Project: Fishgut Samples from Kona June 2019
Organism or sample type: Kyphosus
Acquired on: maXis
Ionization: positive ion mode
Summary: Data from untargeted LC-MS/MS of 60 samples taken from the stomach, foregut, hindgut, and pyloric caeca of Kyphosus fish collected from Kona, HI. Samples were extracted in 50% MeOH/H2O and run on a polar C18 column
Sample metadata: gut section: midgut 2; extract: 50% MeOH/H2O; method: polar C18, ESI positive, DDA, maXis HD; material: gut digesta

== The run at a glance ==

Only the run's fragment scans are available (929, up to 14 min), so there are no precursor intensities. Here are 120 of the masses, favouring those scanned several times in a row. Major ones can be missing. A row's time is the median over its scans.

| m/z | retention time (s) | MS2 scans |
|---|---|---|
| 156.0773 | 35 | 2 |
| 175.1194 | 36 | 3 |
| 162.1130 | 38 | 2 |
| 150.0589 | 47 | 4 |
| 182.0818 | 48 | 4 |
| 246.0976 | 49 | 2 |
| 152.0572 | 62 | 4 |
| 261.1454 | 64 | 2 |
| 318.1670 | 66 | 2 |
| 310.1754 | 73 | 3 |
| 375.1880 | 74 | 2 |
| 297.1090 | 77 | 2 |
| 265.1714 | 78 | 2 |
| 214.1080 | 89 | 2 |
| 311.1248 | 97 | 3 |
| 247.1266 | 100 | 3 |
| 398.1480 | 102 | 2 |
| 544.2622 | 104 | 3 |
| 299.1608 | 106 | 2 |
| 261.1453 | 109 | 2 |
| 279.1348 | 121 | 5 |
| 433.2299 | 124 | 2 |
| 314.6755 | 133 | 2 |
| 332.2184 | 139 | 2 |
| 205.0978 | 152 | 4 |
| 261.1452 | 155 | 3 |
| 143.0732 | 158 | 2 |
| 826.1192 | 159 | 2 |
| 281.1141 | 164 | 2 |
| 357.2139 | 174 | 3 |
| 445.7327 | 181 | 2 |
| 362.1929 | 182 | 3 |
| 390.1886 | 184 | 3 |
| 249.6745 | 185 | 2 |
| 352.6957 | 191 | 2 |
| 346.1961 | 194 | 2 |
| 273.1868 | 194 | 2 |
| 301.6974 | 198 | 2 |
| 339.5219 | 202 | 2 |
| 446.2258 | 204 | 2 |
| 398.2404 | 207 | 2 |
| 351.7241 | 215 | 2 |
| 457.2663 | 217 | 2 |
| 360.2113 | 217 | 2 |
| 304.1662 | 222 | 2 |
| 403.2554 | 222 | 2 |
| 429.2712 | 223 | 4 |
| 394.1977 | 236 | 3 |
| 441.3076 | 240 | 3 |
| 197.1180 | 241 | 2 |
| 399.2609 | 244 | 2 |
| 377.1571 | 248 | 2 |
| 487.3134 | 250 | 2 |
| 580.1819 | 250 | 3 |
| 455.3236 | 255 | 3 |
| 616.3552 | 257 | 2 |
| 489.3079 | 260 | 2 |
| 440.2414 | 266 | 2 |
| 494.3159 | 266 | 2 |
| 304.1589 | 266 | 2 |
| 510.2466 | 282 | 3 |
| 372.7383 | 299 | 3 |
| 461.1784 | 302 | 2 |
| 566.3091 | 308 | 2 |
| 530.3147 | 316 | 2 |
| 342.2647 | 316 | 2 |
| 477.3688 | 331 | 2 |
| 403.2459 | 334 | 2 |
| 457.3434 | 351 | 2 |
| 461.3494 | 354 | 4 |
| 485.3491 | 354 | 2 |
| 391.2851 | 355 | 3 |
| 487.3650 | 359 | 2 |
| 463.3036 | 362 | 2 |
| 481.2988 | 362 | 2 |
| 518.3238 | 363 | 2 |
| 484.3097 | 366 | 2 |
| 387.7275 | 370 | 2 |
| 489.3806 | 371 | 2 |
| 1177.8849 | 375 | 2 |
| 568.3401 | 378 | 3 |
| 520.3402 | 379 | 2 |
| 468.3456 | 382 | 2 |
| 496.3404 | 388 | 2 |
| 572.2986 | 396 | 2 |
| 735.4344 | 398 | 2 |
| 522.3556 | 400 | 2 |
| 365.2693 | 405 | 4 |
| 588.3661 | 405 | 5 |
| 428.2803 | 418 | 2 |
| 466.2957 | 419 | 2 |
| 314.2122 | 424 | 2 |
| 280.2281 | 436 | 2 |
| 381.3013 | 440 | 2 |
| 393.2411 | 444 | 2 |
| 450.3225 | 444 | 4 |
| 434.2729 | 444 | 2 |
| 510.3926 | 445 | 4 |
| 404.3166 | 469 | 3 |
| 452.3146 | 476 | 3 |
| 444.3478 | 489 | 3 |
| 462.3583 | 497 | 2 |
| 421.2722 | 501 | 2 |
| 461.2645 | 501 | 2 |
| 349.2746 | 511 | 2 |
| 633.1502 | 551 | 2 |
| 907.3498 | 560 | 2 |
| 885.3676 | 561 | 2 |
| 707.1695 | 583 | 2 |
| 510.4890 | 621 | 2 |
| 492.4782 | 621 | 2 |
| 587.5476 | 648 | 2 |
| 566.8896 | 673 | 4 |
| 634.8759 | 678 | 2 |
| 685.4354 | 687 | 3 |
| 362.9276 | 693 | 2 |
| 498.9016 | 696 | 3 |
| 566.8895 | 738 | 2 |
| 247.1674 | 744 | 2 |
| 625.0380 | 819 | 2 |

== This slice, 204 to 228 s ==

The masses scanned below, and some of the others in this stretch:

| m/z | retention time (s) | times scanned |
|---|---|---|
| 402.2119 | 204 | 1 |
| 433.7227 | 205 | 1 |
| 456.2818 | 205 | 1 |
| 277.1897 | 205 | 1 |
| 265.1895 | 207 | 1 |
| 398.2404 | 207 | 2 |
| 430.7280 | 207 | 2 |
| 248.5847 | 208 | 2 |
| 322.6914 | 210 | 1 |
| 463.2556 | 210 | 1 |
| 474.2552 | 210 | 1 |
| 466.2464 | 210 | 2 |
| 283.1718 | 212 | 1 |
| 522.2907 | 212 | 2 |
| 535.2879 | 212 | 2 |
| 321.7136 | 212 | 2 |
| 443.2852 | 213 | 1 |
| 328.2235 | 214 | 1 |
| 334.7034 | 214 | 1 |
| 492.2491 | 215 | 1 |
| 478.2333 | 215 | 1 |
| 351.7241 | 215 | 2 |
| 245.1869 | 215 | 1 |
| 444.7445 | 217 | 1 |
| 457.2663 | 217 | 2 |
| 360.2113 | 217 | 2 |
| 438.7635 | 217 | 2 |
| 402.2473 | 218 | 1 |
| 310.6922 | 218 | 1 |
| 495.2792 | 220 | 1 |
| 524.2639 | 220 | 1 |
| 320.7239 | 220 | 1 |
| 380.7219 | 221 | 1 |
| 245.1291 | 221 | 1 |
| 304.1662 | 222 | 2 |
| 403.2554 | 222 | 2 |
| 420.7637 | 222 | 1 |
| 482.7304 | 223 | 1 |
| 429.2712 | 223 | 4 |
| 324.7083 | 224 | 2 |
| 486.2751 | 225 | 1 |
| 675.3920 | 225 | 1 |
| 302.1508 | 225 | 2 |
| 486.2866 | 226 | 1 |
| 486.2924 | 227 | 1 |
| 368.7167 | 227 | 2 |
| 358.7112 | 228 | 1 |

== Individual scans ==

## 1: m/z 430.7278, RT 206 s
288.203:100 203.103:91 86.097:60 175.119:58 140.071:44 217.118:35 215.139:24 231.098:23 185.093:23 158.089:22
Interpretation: Small ions: 86.097 C5H12N+.

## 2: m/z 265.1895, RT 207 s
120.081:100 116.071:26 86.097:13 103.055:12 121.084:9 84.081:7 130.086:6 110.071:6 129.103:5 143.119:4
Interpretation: Small ions: 129.103 C6H13N2O+, 120.081 C8H10N+, 116.071 C5H10NO2+, 86.097 C5H12N+, 84.081 C5H10N+.

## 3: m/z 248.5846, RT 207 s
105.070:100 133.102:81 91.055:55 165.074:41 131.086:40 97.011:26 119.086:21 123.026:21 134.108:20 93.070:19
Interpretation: No confident match or formula.

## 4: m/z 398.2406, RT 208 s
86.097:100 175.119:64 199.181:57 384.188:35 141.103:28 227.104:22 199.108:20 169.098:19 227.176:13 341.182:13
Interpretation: Small ions: 169.098 C8H13N2O2+, 86.097 C5H12N+. Tentative formulas, best first: C18H32N5O5+, score 0.15.

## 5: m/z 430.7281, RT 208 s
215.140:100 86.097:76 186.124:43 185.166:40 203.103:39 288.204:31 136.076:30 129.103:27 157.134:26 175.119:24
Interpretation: Small ions: 157.134 C8H17N2O+, 136.076 C8H10NO+, 129.103 C6H13N2O+, 86.097 C5H12N+.

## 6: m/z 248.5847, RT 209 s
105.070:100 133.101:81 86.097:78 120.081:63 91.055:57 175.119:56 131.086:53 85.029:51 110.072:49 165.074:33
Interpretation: Unassigned.

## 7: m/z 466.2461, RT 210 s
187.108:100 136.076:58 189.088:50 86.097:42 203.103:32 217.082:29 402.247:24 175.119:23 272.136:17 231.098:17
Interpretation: Small ions: 86.097 C5H12N+.

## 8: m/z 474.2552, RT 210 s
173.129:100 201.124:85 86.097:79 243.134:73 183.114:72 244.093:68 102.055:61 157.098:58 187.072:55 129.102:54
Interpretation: Small ions: 157.098 C7H13N2O2+, 102.055 C4H8NO2+, 86.097 C5H12N+.

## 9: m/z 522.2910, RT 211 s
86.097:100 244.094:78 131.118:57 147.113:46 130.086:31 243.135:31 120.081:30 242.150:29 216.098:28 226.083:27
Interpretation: Small ions: 147.113 C6H15N2O2+, 131.118 C6H15N2O+, 120.081 C8H10N+, 86.097 C5H12N+.

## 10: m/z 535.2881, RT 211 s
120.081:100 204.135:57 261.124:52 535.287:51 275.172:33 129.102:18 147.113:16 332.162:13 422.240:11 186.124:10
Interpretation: Ion C25H39N6O7+, likely [M+H]+ of C25H38N6O7; structure open. Confidence 0.98. Class: Polypeptides.
Fragment ions: 535.287 precursor; 422.240 C20H32N5O5+ (C5H7NO2 lost); 332.162 C17H22N3O4+; 275.172 C11H23N4O4+; 261.124 C14H17N2O3+; 204.135 C8H18N3O3+; 186.124 C8H16N3O2+; 147.113 C6H15N2O2+; 129.102 C6H13N2O+; 120.081 C8H10N+
Structure candidates for C25H38N6O7 [M+H]+, most likely first: CC(=O)NC(C)C(=O)NC(Cc1ccccc1)C(=O)NC(C)C(=O)NCC(=O)NC(CCCCN)C(=O)O (in silico) 20%; not listed 80%

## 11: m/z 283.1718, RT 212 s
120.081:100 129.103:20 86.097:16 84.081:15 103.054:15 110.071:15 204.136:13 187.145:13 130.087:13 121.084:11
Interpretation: Small ions: 110.071 C5H8N3+.

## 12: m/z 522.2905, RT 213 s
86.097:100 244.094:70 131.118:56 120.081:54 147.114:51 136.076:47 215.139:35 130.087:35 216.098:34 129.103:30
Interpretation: Small ions: 136.076 C8H10NO+, 130.087 C6H12NO2+, 120.081 C8H10N+, 86.097 C5H12N+.

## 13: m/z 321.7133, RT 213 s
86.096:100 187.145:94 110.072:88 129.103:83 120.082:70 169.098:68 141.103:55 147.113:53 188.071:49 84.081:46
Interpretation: Small ions: 120.082 C8H10N+, 86.096 C5H12N+, 84.081 C5H10N+.

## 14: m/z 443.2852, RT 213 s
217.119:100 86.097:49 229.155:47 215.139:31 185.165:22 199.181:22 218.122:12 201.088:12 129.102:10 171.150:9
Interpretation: Ion C21H39N4O6+, likely [M+H]+ of C21H38N4O6; structure open. Confidence 0.93.
Fragment ions: 229.155 C11H21N2O3+; 217.119 C9H17N2O4+; 215.139 C10H19N2O3+; 201.088 C8H13N2O4+; 199.181 C11H23N2O+; 185.165 C10H21N2O+; 171.150 C9H19N2O+; 129.102 C6H13N2O+; 86.097 C5H12N+
Structure candidates for C21H38N4O6 [M+H]+, most likely first: CCC(C)C(N)C(=O)NC(C(=O)N1CCCC1C(=O)NC(C(=O)O)C(C)O)C(C)CC (in silico) 4%; CCC(C)C(NC(=O)C(N)CC(C)C)C(=O)N1CCCC1C(=O)NC(C(=O)O)C(C)O (in silico) 3%; CC(C)CC(N)C(=O)NC(CC(C)C)C(=O)N1CCCC1C(=O)NC(C(=O)O)C(C)O (in silico) 3%; not listed 90%

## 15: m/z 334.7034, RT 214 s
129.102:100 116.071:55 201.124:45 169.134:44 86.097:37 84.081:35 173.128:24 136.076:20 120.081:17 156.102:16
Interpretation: Small ions: 120.081 C8H10N+, 116.071 C5H10NO2+, 86.097 C5H12N+, 84.081 C5H10N+.

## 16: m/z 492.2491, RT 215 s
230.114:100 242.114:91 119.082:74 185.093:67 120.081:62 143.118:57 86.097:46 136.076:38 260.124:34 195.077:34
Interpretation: Small ions: 120.081 C8H10N+, 119.082 C4H11N2O2+, 86.097 C5H12N+.

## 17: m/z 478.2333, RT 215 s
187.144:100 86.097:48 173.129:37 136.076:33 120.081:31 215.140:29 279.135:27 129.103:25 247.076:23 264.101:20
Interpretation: Ion C19H36N5O7S+, likely [M+H]+ of C19H35N5O7S; structure open. This scan alone may not settle the call. Confidence 0.89.
Fragment ions: 279.135 C14H19N2O4+; 264.101 C9H18N3O4S+; 215.140 C10H19N2O3+; 187.144 C9H19N2O2+; 173.129 C8H17N2O2+; 136.076 C8H10NO+; 129.103 C6H13N2O+; 120.081 C8H10N+; 86.097 C5H12N+
Structure candidates for C19H35N5O7S [M+H]+, most likely first: CSCCC(NC(=O)C(CCC(N)=O)NC(=O)C(CC(C)C)NC(=O)C(N)CO)C(=O)O (in silico) 6%; CCC(C)C(NC(=O)C(N)CO)C(=O)NC(CCC(N)=O)C(=O)NC(CCSC)C(=O)O (in silico) 5%; not listed 89%

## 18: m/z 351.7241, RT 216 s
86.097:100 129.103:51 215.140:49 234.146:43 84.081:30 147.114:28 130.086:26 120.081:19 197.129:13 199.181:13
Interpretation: Small ions: 129.103 C6H13N2O+, 120.081 C8H10N+, 86.097 C5H12N+, 84.081 C5H10N+.

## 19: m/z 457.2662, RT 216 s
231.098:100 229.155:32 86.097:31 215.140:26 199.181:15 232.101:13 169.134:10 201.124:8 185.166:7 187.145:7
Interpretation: Ion C21H37N4O7+, likely [M+H]+ of C21H36N4O7; structure open. Confidence 0.81.
Fragment ions: 231.098 C9H15N2O5+; 229.155 C11H21N2O3+; 215.140 C10H19N2O3+; 201.124 C9H17N2O3+; 199.181 C11H23N2O+; 187.145 C9H19N2O2+; 185.166 C10H21N2O+; 169.134 C9H17N2O+; 86.097 C5H12N+

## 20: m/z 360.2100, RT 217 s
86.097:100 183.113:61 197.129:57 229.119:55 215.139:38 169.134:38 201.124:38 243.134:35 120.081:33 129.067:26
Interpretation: Small ions: 120.081 C8H10N+, 86.097 C5H12N+.

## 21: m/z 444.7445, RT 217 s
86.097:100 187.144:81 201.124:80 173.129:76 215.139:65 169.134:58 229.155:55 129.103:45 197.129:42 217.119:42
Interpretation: Small ions: 86.097 C5H12N+.

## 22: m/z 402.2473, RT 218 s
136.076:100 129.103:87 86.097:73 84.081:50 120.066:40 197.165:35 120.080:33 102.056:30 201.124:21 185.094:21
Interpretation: Small ions: 129.103 C6H13N2O+, 120.080 C8H10N+, 120.066 C4H10NO3+, 102.056 C4H8NO2+, 86.097 C5H12N+, 84.081 C5H10N+.

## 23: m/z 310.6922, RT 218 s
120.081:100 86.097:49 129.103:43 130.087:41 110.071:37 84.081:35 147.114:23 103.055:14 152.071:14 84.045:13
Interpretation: Small ions: 110.071 C5H8N3+, 103.055 C8H7+, 86.097 C5H12N+, 84.081 C5H10N+, 84.045 C4H6NO+.

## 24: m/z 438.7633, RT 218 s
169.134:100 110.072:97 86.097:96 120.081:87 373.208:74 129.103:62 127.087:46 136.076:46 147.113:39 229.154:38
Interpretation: Small ions: 169.134 C9H17N2O+, 147.113 C6H15N2O2+, 129.103 C6H13N2O+, 120.081 C8H10N+, 110.072 C5H8N3+, 86.097 C5H12N+.

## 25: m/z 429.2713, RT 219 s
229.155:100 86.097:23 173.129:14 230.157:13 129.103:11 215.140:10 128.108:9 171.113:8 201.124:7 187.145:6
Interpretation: Ion C20H37N4O6+, likely [M+H]+ of C20H36N4O6; structure open. Confidence 0.95.
Fragment ions: 229.155 C11H21N2O3+; 215.140 C10H19N2O3+; 201.124 C9H17N2O3+; 187.145 C9H19N2O2+; 173.129 C8H17N2O2+; 171.113 C8H15N2O2+; 129.103 C6H13N2O+; 128.108 C7H14NO+; 86.097 C5H12N+
Structure candidates for C20H36N4O6 [M+H]+, most likely first: CCC(C)C(NC(=O)C1CCCN1C(=O)C(NC(=O)C(N)C(C)O)C(C)C)C(=O)O (in silico) 7%; CC(C)CC(NC(=O)C1CCCN1C(=O)C(NC(=O)C(N)C(C)O)C(C)C)C(=O)O (in silico) 6%; not listed 87%

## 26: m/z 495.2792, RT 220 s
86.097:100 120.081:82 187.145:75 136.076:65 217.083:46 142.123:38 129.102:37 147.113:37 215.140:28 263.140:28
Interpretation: Small ions: 147.113 C6H15N2O2+, 120.081 C8H10N+, 86.097 C5H12N+.

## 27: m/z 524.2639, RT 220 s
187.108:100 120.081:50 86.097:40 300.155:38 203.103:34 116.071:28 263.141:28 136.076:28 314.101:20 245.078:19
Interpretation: Small ions: 136.076 C8H10NO+, 120.081 C8H10N+, 116.071 C5H10NO2+, 86.097 C5H12N+.

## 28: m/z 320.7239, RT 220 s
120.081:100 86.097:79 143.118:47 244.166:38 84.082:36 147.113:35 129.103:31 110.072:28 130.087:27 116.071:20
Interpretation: Small ions: 120.081 C8H10N+, 116.071 C5H10NO2+, 86.097 C5H12N+, 84.082 C5H10N+.

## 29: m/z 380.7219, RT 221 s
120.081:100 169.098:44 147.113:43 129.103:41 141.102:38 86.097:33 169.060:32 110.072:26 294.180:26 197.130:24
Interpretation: Small ions: 147.113 C6H15N2O2+, 129.103 C6H13N2O+, 120.081 C8H10N+, 86.097 C5H12N+.

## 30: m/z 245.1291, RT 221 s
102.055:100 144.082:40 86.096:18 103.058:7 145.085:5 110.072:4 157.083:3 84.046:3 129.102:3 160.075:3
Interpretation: Ion C14H17N2O2+, likely [M+H]+ of C14H16N2O2; structure open. Confidence 0.73.
Fragment ions: 144.082 C10H10N+ (C4H7NO2 lost); 102.055 C4H8NO2+ (C10H9N lost); 86.096 C5H12N+ (C9H5NO2 lost)
Structure candidates for C14H16N2O2 [M+H]+, most likely first: methyl 2-(1,3,4,9-tetrahydropyrido[3,4-b]indol-2-yl)acetate, COC(=O)CN1CCc2c([nH]c3ccccc23)C1 21%; COC(=O)C1Cc2c([nH]c3ccccc23)CN1C 7%; 2-(1,3,4,9-tetrahydropyrido[3,4-b]indol-2-yl)propanoic acid, CC(C(=O)O)N1CCc2c([nH]c3ccccc23)C1 5%; CCOC(=O)C1Cc2c([nH]c3ccccc23)CN1 3%; not listed 64%

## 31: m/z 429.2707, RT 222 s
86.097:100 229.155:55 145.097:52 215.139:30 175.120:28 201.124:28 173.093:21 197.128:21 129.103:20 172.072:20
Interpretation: Ion C20H37N4O6+, likely [M+H]+ of C20H36N4O6; structure open. This scan alone may not settle the call. Confidence 0.89.
Fragment ions: 229.155 C11H21N2O3+; 215.139 C10H19N2O3+; 201.124 C9H17N2O3+; 175.120 C6H15N4O2+; 173.093 C7H13N2O3+; 172.072 C6H10N3O3+; 145.097 C6H13N2O2+; 129.103 C6H13N2O+; 86.097 C5H12N+
Structure candidates for C20H36N4O6 [M+H]+, most likely first: CCC(C)C(NC(=O)C1CCCN1C(=O)C(NC(=O)C(N)C(C)O)C(C)C)C(=O)O (in silico) 6%; CC(C)CC(NC(=O)C1CCCN1C(=O)C(NC(=O)C(N)C(C)O)C(C)C)C(=O)O (in silico) 5%; not listed 89%

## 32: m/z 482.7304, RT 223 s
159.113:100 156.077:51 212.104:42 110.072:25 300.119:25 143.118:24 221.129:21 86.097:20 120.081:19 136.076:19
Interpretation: Small ions: 156.077 C6H10N3O2+, 136.076 C8H10NO+, 120.081 C8H10N+, 86.097 C5H12N+.

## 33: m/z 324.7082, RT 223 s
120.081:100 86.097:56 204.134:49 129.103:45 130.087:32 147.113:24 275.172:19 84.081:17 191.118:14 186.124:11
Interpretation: Small ions: 120.081 C8H10N+, 86.097 C5H12N+, 84.081 C5H10N+.

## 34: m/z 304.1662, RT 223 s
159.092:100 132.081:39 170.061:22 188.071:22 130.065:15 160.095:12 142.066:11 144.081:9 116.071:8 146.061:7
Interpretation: Ion C16H22N3O3+, likely [M+H]+ of C16H21N3O3; structure open. Confidence 0.94. Class: Carboxylic acids and derivatives.
Fragment ions: 188.071 C11H10NO2+ (C5H12N2O lost); 170.061 C11H8NO+ (C5H14N2O2 lost); 159.092 C10H11N2+ (C6H11NO3 lost); 146.061 C9H8NO+ (C7H14N2O2 lost); 144.081 C10H10N+ (C6H12N2O3 lost); 142.066 C10H8N+ (C6H14N2O3 lost); 132.081 C9H10N+ (C7H12N2O3 lost); 130.065 C9H8N+ (C7H14N2O3 lost); 116.071 C5H10NO2+ (C11H12N2O lost)
Structure candidates for C16H21N3O3 [M+H]+, most likely first: Val-trp, CC(C)C(N)C(=O)NC(Cc1c[nH]c2ccccc12)C(=O)O 14%; tryptophylvaline, CC(C)C(NC(=O)C(N)Cc1c[nH]c2ccccc12)C(=O)O 10%; not listed 76%

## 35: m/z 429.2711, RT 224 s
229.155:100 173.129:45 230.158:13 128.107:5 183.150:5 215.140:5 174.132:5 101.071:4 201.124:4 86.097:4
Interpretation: Ion C20H37N4O6+, likely [M+H]+ of C20H36N4O6; structure open. Confidence 0.99.
Fragment ions: 229.155 C11H21N2O3+; 215.140 C10H19N2O3+; 201.124 C9H17N2O3+; 183.150 C10H19N2O+; 173.129 C8H17N2O2+; 128.107 C7H14NO+; 101.071 C4H9N2O+
Structure candidates for C20H36N4O6 [M+H]+, most likely first: CCC(C)C(NC(=O)C1CCCN1C(=O)C(NC(=O)C(N)C(C)O)C(C)C)C(=O)O (in silico) 7%; CC(C)CC(NC(=O)C1CCCN1C(=O)C(NC(=O)C(N)C(C)O)C(C)C)C(=O)O (in silico) 6%; not listed 87%

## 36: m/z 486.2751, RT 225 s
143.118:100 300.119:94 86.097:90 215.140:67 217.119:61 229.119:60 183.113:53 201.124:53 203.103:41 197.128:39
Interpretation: Small ions: 86.097 C5H12N+.

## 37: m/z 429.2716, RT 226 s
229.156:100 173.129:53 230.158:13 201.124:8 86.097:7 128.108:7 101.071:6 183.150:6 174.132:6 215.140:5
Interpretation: Ion C20H37N4O6+, likely [M+H]+ of C20H36N4O6; structure open. Confidence 0.99.
Fragment ions: 229.156 C11H21N2O3+; 215.140 C10H19N2O3+; 201.124 C9H17N2O3+; 183.150 C10H19N2O+; 173.129 C8H17N2O2+; 128.108 C7H14NO+; 101.071 C4H9N2O+; 86.097 C5H12N+
Structure candidates for C20H36N4O6 [M+H]+, most likely first: CCC(C)C(NC(=O)C1CCCN1C(=O)C(NC(=O)C(N)C(C)O)C(C)C)C(=O)O (in silico) 7%; CC(C)CC(NC(=O)C1CCCN1C(=O)C(NC(=O)C(N)C(C)O)C(C)C)C(=O)O (in silico) 6%; not listed 87%

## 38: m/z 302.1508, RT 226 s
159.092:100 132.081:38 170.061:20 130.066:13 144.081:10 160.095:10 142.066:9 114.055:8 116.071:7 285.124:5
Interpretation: Level 3: C16H19N3O3 | [M+H]+ | trp-pro or isomer | NC(Cc1c[nH]c2ccccc12)C(=O)N1CCCC1C(=O)O. Class: Organic acids and derivatives > Carboxylic acids and derivatives.
Fragment ions: 285.124 C16H17N2O3+ (NH3 lost); 170.061 C11H8NO+ (C5H12N2O2 lost); 159.092 C10H11N2+ (C6H9NO3 lost); 144.081 C10H10N+ (C6H10N2O3 lost); 132.081 C9H10N+ (C7H10N2O3 lost)

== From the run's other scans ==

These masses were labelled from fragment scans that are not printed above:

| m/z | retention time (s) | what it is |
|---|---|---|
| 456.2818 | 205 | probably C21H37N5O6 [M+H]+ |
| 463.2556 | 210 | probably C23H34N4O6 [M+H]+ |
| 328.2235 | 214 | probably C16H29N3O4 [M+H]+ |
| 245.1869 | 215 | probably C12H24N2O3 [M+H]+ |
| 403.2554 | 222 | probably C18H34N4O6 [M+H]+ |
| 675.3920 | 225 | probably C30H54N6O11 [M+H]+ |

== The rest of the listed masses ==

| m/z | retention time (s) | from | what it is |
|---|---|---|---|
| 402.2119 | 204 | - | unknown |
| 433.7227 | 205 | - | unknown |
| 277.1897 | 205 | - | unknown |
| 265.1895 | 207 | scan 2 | unknown |
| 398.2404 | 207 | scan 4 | unknown |
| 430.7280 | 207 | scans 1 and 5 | unknown |
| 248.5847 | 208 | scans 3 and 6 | unknown |
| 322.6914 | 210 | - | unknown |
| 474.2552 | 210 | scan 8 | unknown |
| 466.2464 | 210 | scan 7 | unknown |
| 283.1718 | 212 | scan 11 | unknown |
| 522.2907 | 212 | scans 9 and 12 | unknown |
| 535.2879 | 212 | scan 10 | probably C25H38N6O7 [M+H]+ |
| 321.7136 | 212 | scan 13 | unknown |
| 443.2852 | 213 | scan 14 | probably C21H38N4O6 [M+H]+ |
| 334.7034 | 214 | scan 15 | unknown |
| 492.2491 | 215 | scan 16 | unknown |
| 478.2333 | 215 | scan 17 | probably C19H35N5O7S [M+H]+ |
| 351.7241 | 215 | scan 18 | unknown |
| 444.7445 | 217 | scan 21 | unknown |
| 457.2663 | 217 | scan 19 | probably C21H36N4O7 [M+H]+ |
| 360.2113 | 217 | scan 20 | unknown |
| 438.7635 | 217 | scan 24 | unknown |
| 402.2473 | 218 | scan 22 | unknown |
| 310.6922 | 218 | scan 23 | unknown |
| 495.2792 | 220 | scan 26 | unknown |
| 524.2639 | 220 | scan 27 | unknown |
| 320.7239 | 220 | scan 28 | unknown |
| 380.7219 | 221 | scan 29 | unknown |
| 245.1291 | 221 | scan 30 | probably C14H16N2O2 [M+H]+ |
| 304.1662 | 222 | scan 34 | probably C16H21N3O3 [M+H]+ |
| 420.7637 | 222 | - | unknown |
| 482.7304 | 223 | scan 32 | unknown |
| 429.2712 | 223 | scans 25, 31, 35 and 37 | probably C20H36N4O6 [M+H]+ |
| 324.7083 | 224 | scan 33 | unknown |
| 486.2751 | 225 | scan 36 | unknown |
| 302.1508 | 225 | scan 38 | tentatively trp-pro or an isomer, C16H19N3O3 [M+H]+ |
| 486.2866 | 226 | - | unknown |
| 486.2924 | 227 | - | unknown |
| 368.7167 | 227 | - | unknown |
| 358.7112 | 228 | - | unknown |